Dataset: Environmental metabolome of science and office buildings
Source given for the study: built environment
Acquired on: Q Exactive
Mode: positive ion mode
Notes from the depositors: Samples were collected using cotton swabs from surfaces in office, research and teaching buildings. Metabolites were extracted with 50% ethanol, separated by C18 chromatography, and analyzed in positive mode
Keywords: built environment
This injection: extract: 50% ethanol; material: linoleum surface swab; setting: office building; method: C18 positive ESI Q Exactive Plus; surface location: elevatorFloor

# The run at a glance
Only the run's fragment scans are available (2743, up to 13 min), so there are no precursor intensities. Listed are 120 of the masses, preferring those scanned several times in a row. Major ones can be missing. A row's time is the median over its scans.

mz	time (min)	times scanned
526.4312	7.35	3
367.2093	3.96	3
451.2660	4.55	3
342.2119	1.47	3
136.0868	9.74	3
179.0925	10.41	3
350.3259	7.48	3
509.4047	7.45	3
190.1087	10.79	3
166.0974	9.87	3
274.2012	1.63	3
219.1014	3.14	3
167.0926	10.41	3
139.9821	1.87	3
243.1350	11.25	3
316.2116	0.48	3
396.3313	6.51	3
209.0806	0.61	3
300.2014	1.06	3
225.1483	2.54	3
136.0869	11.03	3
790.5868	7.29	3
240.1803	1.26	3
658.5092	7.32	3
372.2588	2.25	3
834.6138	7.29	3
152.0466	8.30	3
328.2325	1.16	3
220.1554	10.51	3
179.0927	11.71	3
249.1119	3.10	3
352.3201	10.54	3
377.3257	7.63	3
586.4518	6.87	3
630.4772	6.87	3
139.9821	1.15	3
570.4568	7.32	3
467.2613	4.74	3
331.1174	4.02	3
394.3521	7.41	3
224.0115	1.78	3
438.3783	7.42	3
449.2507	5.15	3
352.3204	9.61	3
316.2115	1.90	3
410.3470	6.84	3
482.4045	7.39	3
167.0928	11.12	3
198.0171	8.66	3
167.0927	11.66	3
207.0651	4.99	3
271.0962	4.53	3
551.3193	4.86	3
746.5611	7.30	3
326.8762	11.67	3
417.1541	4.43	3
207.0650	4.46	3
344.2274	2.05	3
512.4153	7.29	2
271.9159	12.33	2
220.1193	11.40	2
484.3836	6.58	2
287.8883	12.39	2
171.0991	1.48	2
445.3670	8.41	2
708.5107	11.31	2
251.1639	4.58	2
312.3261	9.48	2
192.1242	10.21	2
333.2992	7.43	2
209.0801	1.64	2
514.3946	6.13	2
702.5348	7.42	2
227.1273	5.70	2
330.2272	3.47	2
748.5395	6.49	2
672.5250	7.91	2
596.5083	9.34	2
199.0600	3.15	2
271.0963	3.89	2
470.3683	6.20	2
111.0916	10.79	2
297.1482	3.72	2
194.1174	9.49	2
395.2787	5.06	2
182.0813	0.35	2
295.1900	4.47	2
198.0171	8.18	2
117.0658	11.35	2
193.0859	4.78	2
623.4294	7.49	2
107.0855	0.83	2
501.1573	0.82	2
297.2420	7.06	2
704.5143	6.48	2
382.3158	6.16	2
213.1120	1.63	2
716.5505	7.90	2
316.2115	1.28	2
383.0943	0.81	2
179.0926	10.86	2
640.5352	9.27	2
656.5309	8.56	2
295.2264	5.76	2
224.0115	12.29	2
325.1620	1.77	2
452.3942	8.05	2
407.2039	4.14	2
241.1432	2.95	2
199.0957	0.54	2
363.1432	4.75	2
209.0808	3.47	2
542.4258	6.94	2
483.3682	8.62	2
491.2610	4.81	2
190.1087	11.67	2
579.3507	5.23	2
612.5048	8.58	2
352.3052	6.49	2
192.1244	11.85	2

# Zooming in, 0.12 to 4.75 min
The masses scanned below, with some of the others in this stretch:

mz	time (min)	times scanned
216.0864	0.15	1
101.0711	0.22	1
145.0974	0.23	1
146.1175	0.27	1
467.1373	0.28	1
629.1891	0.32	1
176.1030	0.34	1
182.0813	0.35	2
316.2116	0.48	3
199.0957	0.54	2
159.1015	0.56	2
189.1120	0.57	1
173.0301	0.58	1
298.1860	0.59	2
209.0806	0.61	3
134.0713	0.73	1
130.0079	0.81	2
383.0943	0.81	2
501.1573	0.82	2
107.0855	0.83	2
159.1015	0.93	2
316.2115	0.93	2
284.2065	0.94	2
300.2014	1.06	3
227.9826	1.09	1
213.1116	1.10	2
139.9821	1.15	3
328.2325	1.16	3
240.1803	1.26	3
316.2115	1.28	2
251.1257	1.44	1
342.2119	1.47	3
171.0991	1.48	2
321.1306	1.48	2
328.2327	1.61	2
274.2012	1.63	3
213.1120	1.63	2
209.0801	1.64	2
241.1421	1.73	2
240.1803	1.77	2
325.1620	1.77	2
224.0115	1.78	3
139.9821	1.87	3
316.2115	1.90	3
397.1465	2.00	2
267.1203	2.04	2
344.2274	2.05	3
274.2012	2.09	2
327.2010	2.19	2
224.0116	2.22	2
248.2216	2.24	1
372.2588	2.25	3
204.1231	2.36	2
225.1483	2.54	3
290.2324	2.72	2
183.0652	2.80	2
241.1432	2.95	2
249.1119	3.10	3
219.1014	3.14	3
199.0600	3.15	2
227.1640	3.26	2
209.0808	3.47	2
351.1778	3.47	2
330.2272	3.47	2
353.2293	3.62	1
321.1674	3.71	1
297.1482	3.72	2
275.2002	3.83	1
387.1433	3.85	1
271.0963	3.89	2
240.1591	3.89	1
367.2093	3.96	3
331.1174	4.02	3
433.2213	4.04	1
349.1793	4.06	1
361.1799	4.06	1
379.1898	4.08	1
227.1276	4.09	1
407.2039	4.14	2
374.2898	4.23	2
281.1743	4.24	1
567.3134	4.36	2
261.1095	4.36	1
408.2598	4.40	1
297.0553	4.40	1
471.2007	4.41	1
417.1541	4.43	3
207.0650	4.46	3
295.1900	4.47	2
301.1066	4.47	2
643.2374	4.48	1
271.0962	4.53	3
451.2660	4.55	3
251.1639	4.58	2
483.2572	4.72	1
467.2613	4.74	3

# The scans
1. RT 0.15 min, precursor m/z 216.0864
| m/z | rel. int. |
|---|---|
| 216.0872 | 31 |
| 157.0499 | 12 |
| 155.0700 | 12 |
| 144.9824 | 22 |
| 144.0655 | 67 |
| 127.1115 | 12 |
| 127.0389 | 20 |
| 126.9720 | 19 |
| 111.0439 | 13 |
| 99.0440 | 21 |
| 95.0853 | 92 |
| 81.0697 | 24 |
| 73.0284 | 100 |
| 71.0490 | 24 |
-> Composition C9H14NO5+; not identified further. Estimated probability 0.90.
Peaks: m/z 71.0490 C4H7O+; m/z 73.0284 C3H5O2+; m/z 81.0697 C6H9+; m/z 95.0853 C7H11+; m/z 99.0440 C5H7O2+; m/z 111.0439 C6H7O2+; m/z 127.0389 C6H7O3+; m/z 155.0700 C8H11O3+; m/z 157.0499 C7H9O4+; m/z 216.0872 C9H14NO5+ (precursor)

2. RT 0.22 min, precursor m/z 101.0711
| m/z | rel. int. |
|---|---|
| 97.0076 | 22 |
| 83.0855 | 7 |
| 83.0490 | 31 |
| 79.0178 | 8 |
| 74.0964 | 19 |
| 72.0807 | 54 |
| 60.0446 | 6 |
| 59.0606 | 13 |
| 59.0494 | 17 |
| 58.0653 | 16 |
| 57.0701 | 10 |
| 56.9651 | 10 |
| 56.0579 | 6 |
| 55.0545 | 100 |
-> C4H9N2O+; most likely C4H8N2O as [M+H]+. No structure assigned.

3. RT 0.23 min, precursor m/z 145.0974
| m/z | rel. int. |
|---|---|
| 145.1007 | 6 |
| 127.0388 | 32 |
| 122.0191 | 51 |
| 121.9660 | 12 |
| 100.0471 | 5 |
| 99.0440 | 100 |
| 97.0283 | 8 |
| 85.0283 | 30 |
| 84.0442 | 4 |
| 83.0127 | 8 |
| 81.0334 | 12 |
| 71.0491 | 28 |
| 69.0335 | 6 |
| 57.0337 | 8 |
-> Composition C6H13N2O2+; not identified further. Estimated probability 1.00.
Peaks: m/z 57.0337 C3H5O+; m/z 69.0335 C4H5O+; m/z 71.0491 C4H7O+; m/z 81.0334 C5H5O+; m/z 84.0442 C4H6NO+; m/z 85.0283 C4H5O2+; m/z 99.0440 C5H7O2+

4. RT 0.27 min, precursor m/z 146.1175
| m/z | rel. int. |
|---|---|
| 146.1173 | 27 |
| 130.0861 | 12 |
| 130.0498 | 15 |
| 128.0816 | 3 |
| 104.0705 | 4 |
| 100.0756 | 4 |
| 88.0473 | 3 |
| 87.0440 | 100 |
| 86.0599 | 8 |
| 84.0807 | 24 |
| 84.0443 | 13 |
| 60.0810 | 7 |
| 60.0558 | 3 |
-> Composition C7H16NO2+; not identified further. Estimated probability 1.00.
Peaks: m/z 60.0810 C3H10N+; m/z 84.0443 C4H6NO+; m/z 84.0807 C5H10N+; m/z 86.0599 C4H8NO+; m/z 87.0440 C4H7O2+; m/z 130.0861 C6H12NO2+; m/z 146.1173 C7H16NO2+ (precursor)

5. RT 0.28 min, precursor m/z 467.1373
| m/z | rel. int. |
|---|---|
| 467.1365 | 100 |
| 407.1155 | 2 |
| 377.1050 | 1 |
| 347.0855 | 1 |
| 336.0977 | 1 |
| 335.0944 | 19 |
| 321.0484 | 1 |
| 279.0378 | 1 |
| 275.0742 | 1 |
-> Tentative composition C16H28NaO14+. Estimated probability 0.80.
Peaks: m/z 335.0944 C11H20NaO10+; m/z 377.1050 C13H22NaO11+; m/z 407.1155 C14H24NaO12+; m/z 467.1365 C16H28NaO14+ (precursor)
Ranked candidates for C16H28O14 [M+Na]+: OCC1OC(O)C(OC2OCC(O)C(O)C2O)C(O)C1OC1OCC(O)C(O)C1O 0.05; OCC1OC(O)C(O)C(O)C1OC1OCC(O)C(O)C1OC1OCC(O)C(O)C1O 0.03; OCC1OC(O)C(O)C(OC2OCC(O)C(OC3OCC(O)C(O)C3O)C2O)C1O 0.03; other 0.89

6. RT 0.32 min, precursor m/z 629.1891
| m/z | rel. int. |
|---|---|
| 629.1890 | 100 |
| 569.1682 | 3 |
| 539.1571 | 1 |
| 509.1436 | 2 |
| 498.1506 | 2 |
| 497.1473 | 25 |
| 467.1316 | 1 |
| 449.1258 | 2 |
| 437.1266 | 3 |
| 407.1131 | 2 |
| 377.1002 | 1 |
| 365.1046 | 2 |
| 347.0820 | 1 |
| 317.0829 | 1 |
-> C22H38NaO19+; most likely C22H38O19 as [M+Na]+. No structure assigned. Estimated probability 0.96. Class: Organooxygen compounds.
Peaks: m/z 347.0820 C10H19O13+; m/z 365.1046 C12H22NaO11+; m/z 437.1266 C15H26NaO13+; m/z 449.1258 C16H26NaO13+; m/z 497.1473 C17H30NaO15+; m/z 539.1571 C19H32NaO16+; m/z 569.1682 C20H34NaO17+; m/z 629.1890 C22H38NaO19+ (precursor)

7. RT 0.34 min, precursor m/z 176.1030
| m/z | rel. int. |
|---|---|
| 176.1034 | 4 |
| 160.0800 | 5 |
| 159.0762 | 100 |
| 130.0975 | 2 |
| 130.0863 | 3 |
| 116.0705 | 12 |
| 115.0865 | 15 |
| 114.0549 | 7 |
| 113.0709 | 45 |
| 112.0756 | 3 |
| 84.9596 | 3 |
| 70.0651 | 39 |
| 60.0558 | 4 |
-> Putatively Citrulline (C6H13N3O3, [M+H]+): NC(=O)NCCCC(N)C(=O)O. Class: Organic acids and derivatives > Carboxylic acids and derivatives.
Peaks: m/z 70.0651 C4H8N+; m/z 113.0709 C5H9N2O+; m/z 114.0549 C5H8NO2+; m/z 115.0865 C5H11N2O+; m/z 116.0705 C5H10NO2+; m/z 159.0762 C6H11N2O3+; m/z 176.1034 C6H14N3O3+ (precursor)

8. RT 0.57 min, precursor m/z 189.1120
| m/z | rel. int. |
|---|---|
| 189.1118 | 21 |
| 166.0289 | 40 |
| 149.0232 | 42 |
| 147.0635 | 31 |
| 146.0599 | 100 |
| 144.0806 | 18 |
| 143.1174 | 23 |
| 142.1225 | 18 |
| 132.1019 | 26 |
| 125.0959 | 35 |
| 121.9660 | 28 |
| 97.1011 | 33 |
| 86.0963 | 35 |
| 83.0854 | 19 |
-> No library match. No formula scored well. Mass differences fit CH2O2 + H2O to 125.0959. By mass alone: 144.0806 C10H10N+, 143.1174 C7H15N2O+, 132.1019 C6H14NO2+, 125.0959 C8H13O+, 97.1011 C7H13+, 86.0963 C5H12N+, 83.0854 C6H11+. Commonly read as 86.0963 (leucine or isoleucine immonium), though other structures fit.

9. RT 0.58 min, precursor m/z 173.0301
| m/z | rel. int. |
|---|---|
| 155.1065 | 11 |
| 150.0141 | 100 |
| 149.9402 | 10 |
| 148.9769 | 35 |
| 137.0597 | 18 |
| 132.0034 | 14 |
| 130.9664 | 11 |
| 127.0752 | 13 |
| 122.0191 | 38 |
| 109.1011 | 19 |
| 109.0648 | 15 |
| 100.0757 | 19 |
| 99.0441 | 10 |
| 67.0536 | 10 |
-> Reads as inorganic or metal-containing ion. This scan alone may not settle the call. Estimated probability 0.78.

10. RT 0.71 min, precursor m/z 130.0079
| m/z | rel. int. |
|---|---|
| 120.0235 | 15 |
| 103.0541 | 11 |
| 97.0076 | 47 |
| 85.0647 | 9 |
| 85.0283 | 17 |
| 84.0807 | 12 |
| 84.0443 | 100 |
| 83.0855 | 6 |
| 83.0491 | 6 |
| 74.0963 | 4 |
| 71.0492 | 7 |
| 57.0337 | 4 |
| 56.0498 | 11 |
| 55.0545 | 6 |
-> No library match. No formula scored well. By mass alone: 85.0283 C4H5O2+.

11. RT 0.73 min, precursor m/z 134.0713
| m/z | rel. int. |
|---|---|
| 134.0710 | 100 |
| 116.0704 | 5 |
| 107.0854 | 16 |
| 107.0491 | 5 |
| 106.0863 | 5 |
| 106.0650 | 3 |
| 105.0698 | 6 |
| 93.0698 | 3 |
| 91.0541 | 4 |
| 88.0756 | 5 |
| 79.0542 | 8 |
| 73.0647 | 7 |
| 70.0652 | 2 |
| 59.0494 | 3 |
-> Tentative composition C7H8N3+.

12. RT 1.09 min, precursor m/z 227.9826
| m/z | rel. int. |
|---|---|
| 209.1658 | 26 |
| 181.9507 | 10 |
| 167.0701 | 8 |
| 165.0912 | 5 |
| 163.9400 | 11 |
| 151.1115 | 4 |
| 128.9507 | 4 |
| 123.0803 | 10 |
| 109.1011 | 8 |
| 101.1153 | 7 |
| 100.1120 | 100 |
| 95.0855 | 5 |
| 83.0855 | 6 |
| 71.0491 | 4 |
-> Reads as iron adduct ion (FeC6H8N2O4+). Estimated probability 0.81.

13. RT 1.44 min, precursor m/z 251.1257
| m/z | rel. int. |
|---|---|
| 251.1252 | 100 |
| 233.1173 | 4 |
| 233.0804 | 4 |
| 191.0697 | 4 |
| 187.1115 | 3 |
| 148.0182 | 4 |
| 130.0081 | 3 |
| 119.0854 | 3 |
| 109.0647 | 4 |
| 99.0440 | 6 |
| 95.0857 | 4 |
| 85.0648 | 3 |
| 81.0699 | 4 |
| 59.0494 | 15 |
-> Tentative composition C12H20NaO4+. This scan alone may not settle the call. Estimated probability 0.65.
Peaks: m/z 59.0494 C3H7O+; m/z 81.0699 C6H9+; m/z 85.0648 C5H9O+; m/z 95.0857 C7H11+; m/z 99.0440 C5H7O2+; m/z 109.0647 C7H9O+; m/z 119.0854 C9H11+; m/z 251.1252 C12H20NaO4+ (precursor)

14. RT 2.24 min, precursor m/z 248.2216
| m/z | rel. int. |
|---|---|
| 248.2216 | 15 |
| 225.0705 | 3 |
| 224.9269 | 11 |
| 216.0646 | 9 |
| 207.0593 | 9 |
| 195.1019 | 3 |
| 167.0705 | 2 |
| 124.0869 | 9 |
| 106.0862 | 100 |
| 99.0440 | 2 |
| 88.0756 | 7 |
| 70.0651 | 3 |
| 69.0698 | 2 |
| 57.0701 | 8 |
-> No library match. Candidate ion formulas, none certain: C13H30NO3+, score 0.29. By mass alone: 106.0862 C4H12NO2+, 88.0756 C4H10NO+, 57.0701 C4H9+.

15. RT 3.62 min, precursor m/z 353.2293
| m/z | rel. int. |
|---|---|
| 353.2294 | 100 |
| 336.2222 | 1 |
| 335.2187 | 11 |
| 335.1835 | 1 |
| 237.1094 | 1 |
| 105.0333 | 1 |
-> Tentative composition C18H34NaO5+. Estimated probability 0.80.
Peaks: m/z 105.0333 C7H5O+; m/z 237.1094 C11H18NaO4+; m/z 335.2187 C18H32NaO4+; m/z 353.2294 C18H34NaO5+ (precursor)

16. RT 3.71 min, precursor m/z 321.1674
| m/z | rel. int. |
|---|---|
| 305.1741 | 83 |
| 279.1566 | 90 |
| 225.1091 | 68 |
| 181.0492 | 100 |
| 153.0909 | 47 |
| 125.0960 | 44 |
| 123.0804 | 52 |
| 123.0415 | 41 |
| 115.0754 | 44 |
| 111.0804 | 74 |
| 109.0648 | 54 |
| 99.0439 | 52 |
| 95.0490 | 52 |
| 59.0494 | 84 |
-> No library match. No formula scored well. Mass differences fit C2H2O to 279.1566. By mass alone: 153.0909 C9H13O2+, 125.0960 C8H13O+, 123.0804 C8H11O+, 115.0754 C6H11O2+, 111.0804 C7H11O+, 109.0648 C7H9O+, 99.0439 C5H7O2+, 95.0490 C6H7O+, 59.0494 C3H7O+.

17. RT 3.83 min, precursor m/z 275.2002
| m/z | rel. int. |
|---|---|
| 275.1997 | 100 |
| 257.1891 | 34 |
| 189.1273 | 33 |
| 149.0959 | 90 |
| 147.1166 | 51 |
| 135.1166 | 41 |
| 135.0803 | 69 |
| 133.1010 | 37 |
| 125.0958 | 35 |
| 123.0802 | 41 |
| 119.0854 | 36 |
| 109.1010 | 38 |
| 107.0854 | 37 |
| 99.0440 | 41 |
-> Composition C18H27O2+; not identified further. Estimated probability 1.00.
Peaks: m/z 99.0440 C5H7O2+; m/z 107.0854 C8H11+; m/z 109.1010 C8H13+; m/z 119.0854 C9H11+; m/z 123.0802 C8H11O+; m/z 125.0958 C8H13O+; m/z 133.1010 C10H13+; m/z 135.0803 C9H11O+; m/z 135.1166 C10H15+; m/z 147.1166 C11H15+; m/z 149.0959 C10H13O+; m/z 189.1273 C13H17O+; m/z 257.1891 C18H25O+; m/z 275.1997 C18H27O2+ (precursor)

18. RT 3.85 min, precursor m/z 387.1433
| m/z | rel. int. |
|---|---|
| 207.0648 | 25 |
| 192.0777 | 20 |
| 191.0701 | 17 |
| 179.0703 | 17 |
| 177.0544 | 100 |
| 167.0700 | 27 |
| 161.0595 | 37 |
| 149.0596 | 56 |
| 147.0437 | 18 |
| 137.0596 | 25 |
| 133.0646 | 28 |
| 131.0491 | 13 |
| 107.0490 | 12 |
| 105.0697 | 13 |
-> Composition C21H23O7+; not identified further. Estimated probability 1.00.
Peaks: m/z 105.0697 C8H9+; m/z 107.0490 C7H7O+; m/z 131.0491 C9H7O+; m/z 133.0646 C9H9O+; m/z 137.0596 C8H9O2+; m/z 147.0437 C9H7O2+; m/z 149.0596 C9H9O2+; m/z 161.0595 C10H9O2+; m/z 167.0700 C9H11O3+; m/z 177.0544 C10H9O3+; m/z 179.0703 C10H11O3+; m/z 191.0701 C11H11O3+; m/z 192.0777 C11H12O3+•; m/z 207.0648 C11H11O4+

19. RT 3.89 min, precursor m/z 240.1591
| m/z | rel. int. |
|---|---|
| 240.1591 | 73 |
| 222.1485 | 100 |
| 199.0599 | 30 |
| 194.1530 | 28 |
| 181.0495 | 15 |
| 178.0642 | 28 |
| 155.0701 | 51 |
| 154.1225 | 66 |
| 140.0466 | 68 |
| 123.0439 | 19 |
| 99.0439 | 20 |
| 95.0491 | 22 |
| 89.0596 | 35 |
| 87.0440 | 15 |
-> Composition C13H22NO3+; not identified further. Estimated probability 0.99.
Peaks: m/z 87.0440 C4H7O2+; m/z 95.0491 C6H7O+; m/z 99.0439 C5H7O2+; m/z 123.0439 C7H7O2+; m/z 140.0466 C7H8O3+•; m/z 154.1225 C9H16NO+; m/z 155.0701 C8H11O3+; m/z 194.1530 C12H20NO+; m/z 222.1485 C13H20NO2+; m/z 240.1591 C13H22NO3+ (precursor)

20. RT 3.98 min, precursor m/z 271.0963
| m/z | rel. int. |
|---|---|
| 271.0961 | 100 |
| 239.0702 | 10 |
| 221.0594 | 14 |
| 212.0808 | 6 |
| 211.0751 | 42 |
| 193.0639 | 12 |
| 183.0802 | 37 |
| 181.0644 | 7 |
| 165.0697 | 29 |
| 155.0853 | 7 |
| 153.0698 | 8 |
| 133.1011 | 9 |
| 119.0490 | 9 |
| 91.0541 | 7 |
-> Composition C16H15O4+; not identified further. Estimated probability 1.00. Class: Stilbenes.
Peaks: m/z 91.0541 C7H7+; m/z 119.0490 C8H7O+; m/z 153.0698 C12H9+; m/z 155.0853 C12H11+; m/z 165.0697 C13H9+; m/z 181.0644 C13H9O+; m/z 183.0802 C13H11O+; m/z 193.0639 C14H9O+; m/z 211.0751 C14H11O2+; m/z 221.0594 C15H9O2+; m/z 239.0702 C15H11O3+; m/z 271.0961 C16H15O4+ (precursor)

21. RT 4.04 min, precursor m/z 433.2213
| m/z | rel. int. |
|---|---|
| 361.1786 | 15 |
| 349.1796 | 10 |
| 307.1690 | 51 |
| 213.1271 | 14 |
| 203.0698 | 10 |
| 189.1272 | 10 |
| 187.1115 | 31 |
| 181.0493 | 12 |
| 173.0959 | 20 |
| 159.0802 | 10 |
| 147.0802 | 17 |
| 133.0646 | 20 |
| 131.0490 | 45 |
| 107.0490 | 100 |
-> Level 3: related to the [M+H]+ ion of 2-[1,7-bis(4-hydroxyphenyl)heptan-3-yloxy]-6-(hydroxymethyl)oxane-3,4,5-triol, OCC1OC(OC(CCCCc2ccc(O)cc2)CCc2ccc(O)cc2)C(O)C(O)C1O, with -CH2O (-30.0106 Da). That gives C24H32O7 ([M+H]+). The scaffold is a hypothesis.
Peaks: m/z 107.0490 C7H7O+; m/z 131.0490 C9H7O+; m/z 133.0646 C9H9O+; m/z 147.0802 C10H11O+; m/z 159.0802 C11H11O+; m/z 173.0959 C12H13O+; m/z 187.1115 C13H15O+; m/z 189.1272 C13H17O+; m/z 203.0698 C12H11O3+; m/z 213.1271 C15H17O+; m/z 307.1690 C21H23O2+; m/z 349.1796 C23H25O3+

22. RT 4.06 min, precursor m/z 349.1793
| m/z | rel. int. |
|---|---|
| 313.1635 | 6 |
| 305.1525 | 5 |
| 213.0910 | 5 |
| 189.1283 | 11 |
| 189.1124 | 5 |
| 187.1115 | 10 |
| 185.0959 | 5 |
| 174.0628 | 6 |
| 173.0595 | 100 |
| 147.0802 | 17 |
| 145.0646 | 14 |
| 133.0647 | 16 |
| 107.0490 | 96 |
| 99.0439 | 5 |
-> Tentative composition C23H25O3+. Estimated probability 0.58.
Peaks: m/z 99.0439 C5H7O2+; m/z 107.0490 C7H7O+; m/z 133.0647 C9H9O+; m/z 145.0646 C10H9O+; m/z 147.0802 C10H11O+; m/z 173.0595 C11H9O2+; m/z 185.0959 C13H13O+; m/z 187.1115 C13H15O+; m/z 213.0910 C14H13O2+; m/z 305.1525 C21H21O2+

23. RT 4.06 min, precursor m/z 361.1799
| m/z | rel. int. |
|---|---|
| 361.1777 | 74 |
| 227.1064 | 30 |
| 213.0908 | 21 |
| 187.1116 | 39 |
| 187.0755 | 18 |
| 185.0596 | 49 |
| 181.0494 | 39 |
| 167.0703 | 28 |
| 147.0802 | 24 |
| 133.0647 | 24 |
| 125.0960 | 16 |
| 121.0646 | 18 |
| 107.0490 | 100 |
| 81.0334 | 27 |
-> Composition C24H25O3+; not identified further. Another ion of the same compound would help confirm this. Estimated probability 0.91.
Peaks: m/z 81.0334 C5H5O+; m/z 107.0490 C7H7O+; m/z 121.0646 C8H9O+; m/z 125.0960 C8H13O+; m/z 133.0647 C9H9O+; m/z 147.0802 C10H11O+; m/z 167.0703 C9H11O3+; m/z 185.0596 C12H9O2+; m/z 187.0755 C12H11O2+; m/z 187.1116 C13H15O+; m/z 213.0908 C14H13O2+; m/z 227.1064 C15H15O2+; m/z 361.1777 C24H25O3+ (precursor)

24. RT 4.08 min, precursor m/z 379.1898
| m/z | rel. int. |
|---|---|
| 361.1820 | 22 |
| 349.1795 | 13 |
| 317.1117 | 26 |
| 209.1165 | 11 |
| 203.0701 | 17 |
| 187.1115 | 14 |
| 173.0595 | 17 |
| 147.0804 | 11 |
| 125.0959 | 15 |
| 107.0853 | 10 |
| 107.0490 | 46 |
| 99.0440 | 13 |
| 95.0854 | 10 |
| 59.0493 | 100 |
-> Composition C24H27O4+; not identified further. Estimated probability 0.99.
Peaks: m/z 59.0493 C3H7O+; m/z 95.0854 C7H11+; m/z 99.0440 C5H7O2+; m/z 107.0490 C7H7O+; m/z 107.0853 C8H11+; m/z 125.0959 C8H13O+; m/z 147.0804 C10H11O+; m/z 173.0595 C11H9O2+; m/z 187.1115 C13H15O+; m/z 203.0701 C12H11O3+; m/z 209.1165 C12H17O3+; m/z 349.1795 C23H25O3+

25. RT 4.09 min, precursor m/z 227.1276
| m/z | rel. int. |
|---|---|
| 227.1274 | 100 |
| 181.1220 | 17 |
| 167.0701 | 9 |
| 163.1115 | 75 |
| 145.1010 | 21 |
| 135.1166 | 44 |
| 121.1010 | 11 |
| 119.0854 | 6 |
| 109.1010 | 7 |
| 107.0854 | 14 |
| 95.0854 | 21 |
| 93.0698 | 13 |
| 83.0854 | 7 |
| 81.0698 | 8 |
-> Level 3: related to the [M+H]+ ion of Dodecanedioic acid, O=C(O)CCCCCCCCCCC(=O)O, with -H4 (-4.0313 Da). Ion C12H19O4+, neutral C12H18O4. The formula is firmer than the structure.
Peaks: m/z 81.0698 C6H9+; m/z 83.0854 C6H11+; m/z 93.0698 C7H9+; m/z 95.0854 C7H11+; m/z 107.0854 C8H11+; m/z 109.1010 C8H13+; m/z 119.0854 C9H11+; m/z 121.1010 C9H13+; m/z 135.1166 C10H15+; m/z 145.1010 C11H13+; m/z 163.1115 C11H15O+; m/z 181.1220 C11H17O2+; m/z 227.1274 C12H19O4+ (precursor)

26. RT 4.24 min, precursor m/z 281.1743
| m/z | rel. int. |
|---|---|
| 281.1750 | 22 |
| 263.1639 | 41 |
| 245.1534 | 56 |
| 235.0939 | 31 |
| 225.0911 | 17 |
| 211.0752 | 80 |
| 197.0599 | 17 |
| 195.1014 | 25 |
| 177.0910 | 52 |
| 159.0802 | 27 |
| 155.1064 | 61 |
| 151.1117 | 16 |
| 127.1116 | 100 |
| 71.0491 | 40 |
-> Composition C16H25O4+; not identified further. Estimated probability 0.99.
Peaks: m/z 71.0491 C4H7O+; m/z 127.1116 C8H15O+; m/z 151.1117 C10H15O+; m/z 155.1064 C9H15O2+; m/z 177.0910 C11H13O2+; m/z 195.1014 C11H15O3+; m/z 245.1534 C16H21O2+; m/z 263.1639 C16H23O3+; m/z 281.1750 C16H25O4+ (precursor)

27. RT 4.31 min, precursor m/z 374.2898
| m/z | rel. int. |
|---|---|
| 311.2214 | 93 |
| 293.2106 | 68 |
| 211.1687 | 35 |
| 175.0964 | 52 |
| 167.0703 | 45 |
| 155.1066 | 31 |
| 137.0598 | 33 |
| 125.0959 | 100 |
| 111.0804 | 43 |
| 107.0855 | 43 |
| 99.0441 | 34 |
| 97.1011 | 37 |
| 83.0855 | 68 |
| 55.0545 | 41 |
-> Composition C20H40NO5+; not identified further. Estimated probability 0.93.
Peaks: m/z 55.0545 C4H7+; m/z 83.0855 C6H11+; m/z 97.1011 C7H13+; m/z 99.0441 C5H7O2+; m/z 107.0855 C8H11+; m/z 111.0804 C7H11O+; m/z 125.0959 C8H13O+; m/z 137.0598 C8H9O2+; m/z 155.1066 C9H15O2+; m/z 167.0703 C9H11O3+; m/z 175.0964 C8H15O4+; m/z 211.1687 C13H23O2+; m/z 293.2106 C18H29O3+; m/z 311.2214 C18H31O4+

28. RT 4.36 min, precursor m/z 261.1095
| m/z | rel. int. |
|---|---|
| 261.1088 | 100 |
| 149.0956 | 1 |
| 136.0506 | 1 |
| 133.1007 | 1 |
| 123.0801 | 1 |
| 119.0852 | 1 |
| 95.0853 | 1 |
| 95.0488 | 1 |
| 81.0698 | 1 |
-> C13H18NaO4+; most likely C13H18O4 as [M+Na]+. No structure assigned. Estimated probability 0.90.
Peaks: m/z 81.0698 C6H9+; m/z 95.0488 C6H7O+; m/z 95.0853 C7H11+; m/z 119.0852 C9H11+; m/z 123.0801 C8H11O+; m/z 133.1007 C10H13+; m/z 149.0956 C10H13O+; m/z 261.1088 C13H18NaO4+ (precursor)

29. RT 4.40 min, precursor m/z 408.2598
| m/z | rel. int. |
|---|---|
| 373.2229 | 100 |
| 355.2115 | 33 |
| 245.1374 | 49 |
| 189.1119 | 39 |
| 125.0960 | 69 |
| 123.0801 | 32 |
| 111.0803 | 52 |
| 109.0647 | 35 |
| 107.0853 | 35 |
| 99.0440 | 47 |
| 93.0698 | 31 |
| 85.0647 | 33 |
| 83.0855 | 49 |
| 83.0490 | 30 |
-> C19H38NO8+; most likely C19H34O8 as [M+NH4]+. No structure assigned. Estimated probability 0.93.
Peaks: m/z 83.0490 C5H7O+; m/z 83.0855 C6H11+; m/z 85.0647 C5H9O+; m/z 93.0698 C7H9+; m/z 99.0440 C5H7O2+; m/z 107.0853 C8H11+; m/z 109.0647 C7H9O+; m/z 111.0803 C7H11O+; m/z 123.0801 C8H11O+; m/z 125.0960 C8H13O+; m/z 189.1119 C9H17O4+; m/z 245.1374 C12H21O5+; m/z 355.2115 C19H31O6+; m/z 373.2229 C19H33O7+

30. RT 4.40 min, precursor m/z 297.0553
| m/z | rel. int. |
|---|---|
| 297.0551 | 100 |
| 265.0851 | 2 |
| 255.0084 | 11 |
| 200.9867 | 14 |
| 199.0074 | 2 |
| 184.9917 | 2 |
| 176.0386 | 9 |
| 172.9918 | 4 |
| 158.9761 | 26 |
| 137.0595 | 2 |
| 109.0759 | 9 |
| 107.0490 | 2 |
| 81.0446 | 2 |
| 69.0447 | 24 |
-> Level 3: C14H14Cl2N2O | [M+H]+ | imazalil or isomer | c1cncn1CC(OCC=C)c1ccc(Cl)cc1Cl. Compound class: Benzenoids / Benzene and substituted derivatives.
Peaks: m/z 69.0447 C3H5N2+; m/z 81.0446 C4H5N2+; m/z 109.0759 C6H9N2+; m/z 158.9761 C7H5Cl2+; m/z 172.9918 C8H7Cl2+; m/z 176.0386 C11H9Cl+•; m/z 184.9917 C9H7Cl2+; m/z 199.0074 C10H9Cl2+; m/z 200.9867 C9H7Cl2O+; m/z 255.0084 C11H9Cl2N2O+; m/z 297.0551 C14H15Cl2N2O+ (precursor)

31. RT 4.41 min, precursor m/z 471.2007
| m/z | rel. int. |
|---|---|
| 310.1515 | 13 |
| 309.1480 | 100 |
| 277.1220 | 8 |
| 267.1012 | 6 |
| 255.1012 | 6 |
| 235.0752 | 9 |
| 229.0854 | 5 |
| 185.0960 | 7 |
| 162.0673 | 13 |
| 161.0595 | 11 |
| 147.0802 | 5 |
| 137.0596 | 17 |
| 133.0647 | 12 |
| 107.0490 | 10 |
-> Tentative composition C26H31O8+. Estimated probability 0.75.
Peaks: m/z 107.0490 C7H7O+; m/z 133.0647 C9H9O+; m/z 137.0596 C8H9O2+; m/z 147.0802 C10H11O+; m/z 161.0595 C10H9O2+; m/z 162.0673 C10H10O2+•; m/z 185.0960 C13H13O+; m/z 229.0854 C14H13O3+; m/z 235.0752 C16H11O2+; m/z 255.1012 C16H15O3+; m/z 267.1012 C17H15O3+; m/z 277.1220 C19H17O2+; m/z 309.1480 C20H21O3+

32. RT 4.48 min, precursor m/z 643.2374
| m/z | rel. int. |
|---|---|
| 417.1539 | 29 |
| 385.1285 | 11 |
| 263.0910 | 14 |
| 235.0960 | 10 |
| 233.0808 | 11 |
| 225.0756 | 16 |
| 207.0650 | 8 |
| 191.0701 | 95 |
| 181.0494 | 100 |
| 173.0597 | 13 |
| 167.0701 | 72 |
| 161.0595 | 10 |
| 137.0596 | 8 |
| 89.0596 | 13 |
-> C33H39O13+; most likely C33H38O13 as [M+H]+. No structure assigned. Estimated probability 0.88. Class: Furanoid lignans.
Peaks: m/z 89.0596 C4H9O2+; m/z 137.0596 C8H9O2+; m/z 161.0595 C10H9O2+; m/z 167.0701 C9H11O3+; m/z 173.0597 C11H9O2+; m/z 181.0494 C9H9O4+; m/z 191.0701 C11H11O3+; m/z 207.0650 C11H11O4+; m/z 225.0756 C11H13O5+; m/z 233.0808 C13H13O4+; m/z 235.0960 C13H15O4+; m/z 263.0910 C14H15O5+; m/z 385.1285 C21H21O7+; m/z 417.1539 C22H25O8+

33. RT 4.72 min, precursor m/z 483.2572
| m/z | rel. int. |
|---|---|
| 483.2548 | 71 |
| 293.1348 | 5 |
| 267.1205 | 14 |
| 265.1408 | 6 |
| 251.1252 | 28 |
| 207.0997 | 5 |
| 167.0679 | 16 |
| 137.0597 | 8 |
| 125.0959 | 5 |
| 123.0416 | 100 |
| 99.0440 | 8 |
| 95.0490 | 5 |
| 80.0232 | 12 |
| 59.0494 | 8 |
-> Tentative composition C23H40NaO9+. Estimated probability 0.59.
Peaks: m/z 59.0494 C3H7O+; m/z 95.0490 C6H7O+; m/z 99.0440 C5H7O2+; m/z 123.0416 C5H8NaO2+; m/z 125.0959 C8H13O+; m/z 137.0597 C8H9O2+; m/z 167.0679 C7H12NaO3+; m/z 207.0997 C10H16NaO3+; m/z 251.1252 C12H20NaO4+; m/z 265.1408 C13H22NaO4+; m/z 267.1205 C12H20NaO5+; m/z 293.1348 C14H22NaO5+; m/z 483.2548 C23H40NaO9+ (precursor)

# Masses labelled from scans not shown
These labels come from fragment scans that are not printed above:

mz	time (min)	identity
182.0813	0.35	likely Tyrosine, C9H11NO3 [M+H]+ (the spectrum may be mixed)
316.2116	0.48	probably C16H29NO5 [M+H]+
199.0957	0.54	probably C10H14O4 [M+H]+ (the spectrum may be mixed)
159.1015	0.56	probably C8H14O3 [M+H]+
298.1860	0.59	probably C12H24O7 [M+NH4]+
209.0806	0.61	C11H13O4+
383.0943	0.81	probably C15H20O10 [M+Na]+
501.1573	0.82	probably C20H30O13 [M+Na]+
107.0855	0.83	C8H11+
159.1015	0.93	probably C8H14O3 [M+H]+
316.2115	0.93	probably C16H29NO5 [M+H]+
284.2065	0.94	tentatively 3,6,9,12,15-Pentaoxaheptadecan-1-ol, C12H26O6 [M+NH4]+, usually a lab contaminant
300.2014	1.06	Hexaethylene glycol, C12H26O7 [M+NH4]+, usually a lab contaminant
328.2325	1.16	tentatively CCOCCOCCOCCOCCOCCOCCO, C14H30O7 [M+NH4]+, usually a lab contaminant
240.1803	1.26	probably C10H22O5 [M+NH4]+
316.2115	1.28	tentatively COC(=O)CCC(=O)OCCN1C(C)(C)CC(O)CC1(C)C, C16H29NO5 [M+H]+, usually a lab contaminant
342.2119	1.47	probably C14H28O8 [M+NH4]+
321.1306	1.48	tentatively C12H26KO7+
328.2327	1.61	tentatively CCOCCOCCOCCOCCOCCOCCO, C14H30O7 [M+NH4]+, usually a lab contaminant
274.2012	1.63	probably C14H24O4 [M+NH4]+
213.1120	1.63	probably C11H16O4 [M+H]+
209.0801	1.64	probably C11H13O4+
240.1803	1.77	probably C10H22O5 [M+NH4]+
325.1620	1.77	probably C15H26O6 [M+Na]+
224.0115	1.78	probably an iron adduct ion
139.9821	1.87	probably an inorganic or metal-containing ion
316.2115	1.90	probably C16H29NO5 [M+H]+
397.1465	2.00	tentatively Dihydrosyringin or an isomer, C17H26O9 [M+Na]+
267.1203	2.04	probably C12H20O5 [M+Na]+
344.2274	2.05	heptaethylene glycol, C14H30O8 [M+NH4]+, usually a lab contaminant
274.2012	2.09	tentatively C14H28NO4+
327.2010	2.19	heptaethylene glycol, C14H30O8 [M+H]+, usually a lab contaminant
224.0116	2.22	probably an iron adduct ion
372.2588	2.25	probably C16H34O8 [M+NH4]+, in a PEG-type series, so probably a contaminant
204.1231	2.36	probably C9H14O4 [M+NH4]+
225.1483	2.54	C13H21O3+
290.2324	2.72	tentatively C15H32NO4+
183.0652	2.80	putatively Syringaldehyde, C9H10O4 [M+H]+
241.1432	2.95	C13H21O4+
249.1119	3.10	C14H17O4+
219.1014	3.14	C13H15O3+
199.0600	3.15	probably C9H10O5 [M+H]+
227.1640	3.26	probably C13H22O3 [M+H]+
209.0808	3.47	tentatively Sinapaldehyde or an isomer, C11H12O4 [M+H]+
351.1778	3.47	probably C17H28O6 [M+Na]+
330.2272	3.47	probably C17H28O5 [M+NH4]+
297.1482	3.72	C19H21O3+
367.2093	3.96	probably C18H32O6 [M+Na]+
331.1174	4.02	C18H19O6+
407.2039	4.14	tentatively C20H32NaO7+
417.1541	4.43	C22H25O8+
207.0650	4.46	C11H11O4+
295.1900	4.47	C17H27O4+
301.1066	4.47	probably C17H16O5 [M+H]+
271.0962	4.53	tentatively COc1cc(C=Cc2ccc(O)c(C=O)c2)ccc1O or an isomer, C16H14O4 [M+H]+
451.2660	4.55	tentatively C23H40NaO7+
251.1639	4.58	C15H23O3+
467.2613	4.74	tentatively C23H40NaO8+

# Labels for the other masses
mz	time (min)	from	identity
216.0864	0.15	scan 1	C9H14NO5+
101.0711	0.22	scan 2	probably C4H8N2O [M+H]+
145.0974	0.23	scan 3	C6H13N2O2+
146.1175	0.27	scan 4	C7H16NO2+
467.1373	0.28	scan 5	tentatively C16H28NaO14+
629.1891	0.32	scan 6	probably C22H38O19 [M+Na]+
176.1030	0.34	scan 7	putatively Citrulline, C6H13N3O3 [M+H]+
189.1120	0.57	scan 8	unassigned
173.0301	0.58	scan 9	probably an inorganic or metal-containing ion
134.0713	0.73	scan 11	tentatively C7H8N3+
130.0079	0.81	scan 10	unassigned
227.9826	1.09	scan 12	probably an iron adduct ion
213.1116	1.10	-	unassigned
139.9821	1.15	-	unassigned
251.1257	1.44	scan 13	tentatively C12H20NaO4+
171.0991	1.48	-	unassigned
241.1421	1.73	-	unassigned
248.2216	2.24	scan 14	unassigned
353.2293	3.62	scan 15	tentatively C18H34NaO5+
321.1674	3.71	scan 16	unassigned
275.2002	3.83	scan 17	C18H27O2+
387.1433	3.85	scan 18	C21H23O7+
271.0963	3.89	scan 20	C16H15O4+
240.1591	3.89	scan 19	C13H22NO3+
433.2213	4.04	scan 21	probably C24H32O7 [M+H]+
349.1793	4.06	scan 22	tentatively C23H25O3+
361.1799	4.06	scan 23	probably C24H25O3+
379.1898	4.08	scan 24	C24H27O4+
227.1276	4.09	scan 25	probably C12H18O4 [M+H]+
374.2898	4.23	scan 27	C20H40NO5+
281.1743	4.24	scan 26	C16H25O4+
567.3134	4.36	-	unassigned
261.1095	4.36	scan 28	probably C13H18O4 [M+Na]+
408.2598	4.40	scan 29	probably C19H34O8 [M+NH4]+
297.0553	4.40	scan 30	tentatively imazalil or an isomer, C14H14Cl2N2O [M+H]+
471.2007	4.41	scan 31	tentatively C26H31O8+
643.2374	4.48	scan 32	probably C33H38O13 [M+H]+
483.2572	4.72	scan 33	tentatively C23H40NaO9+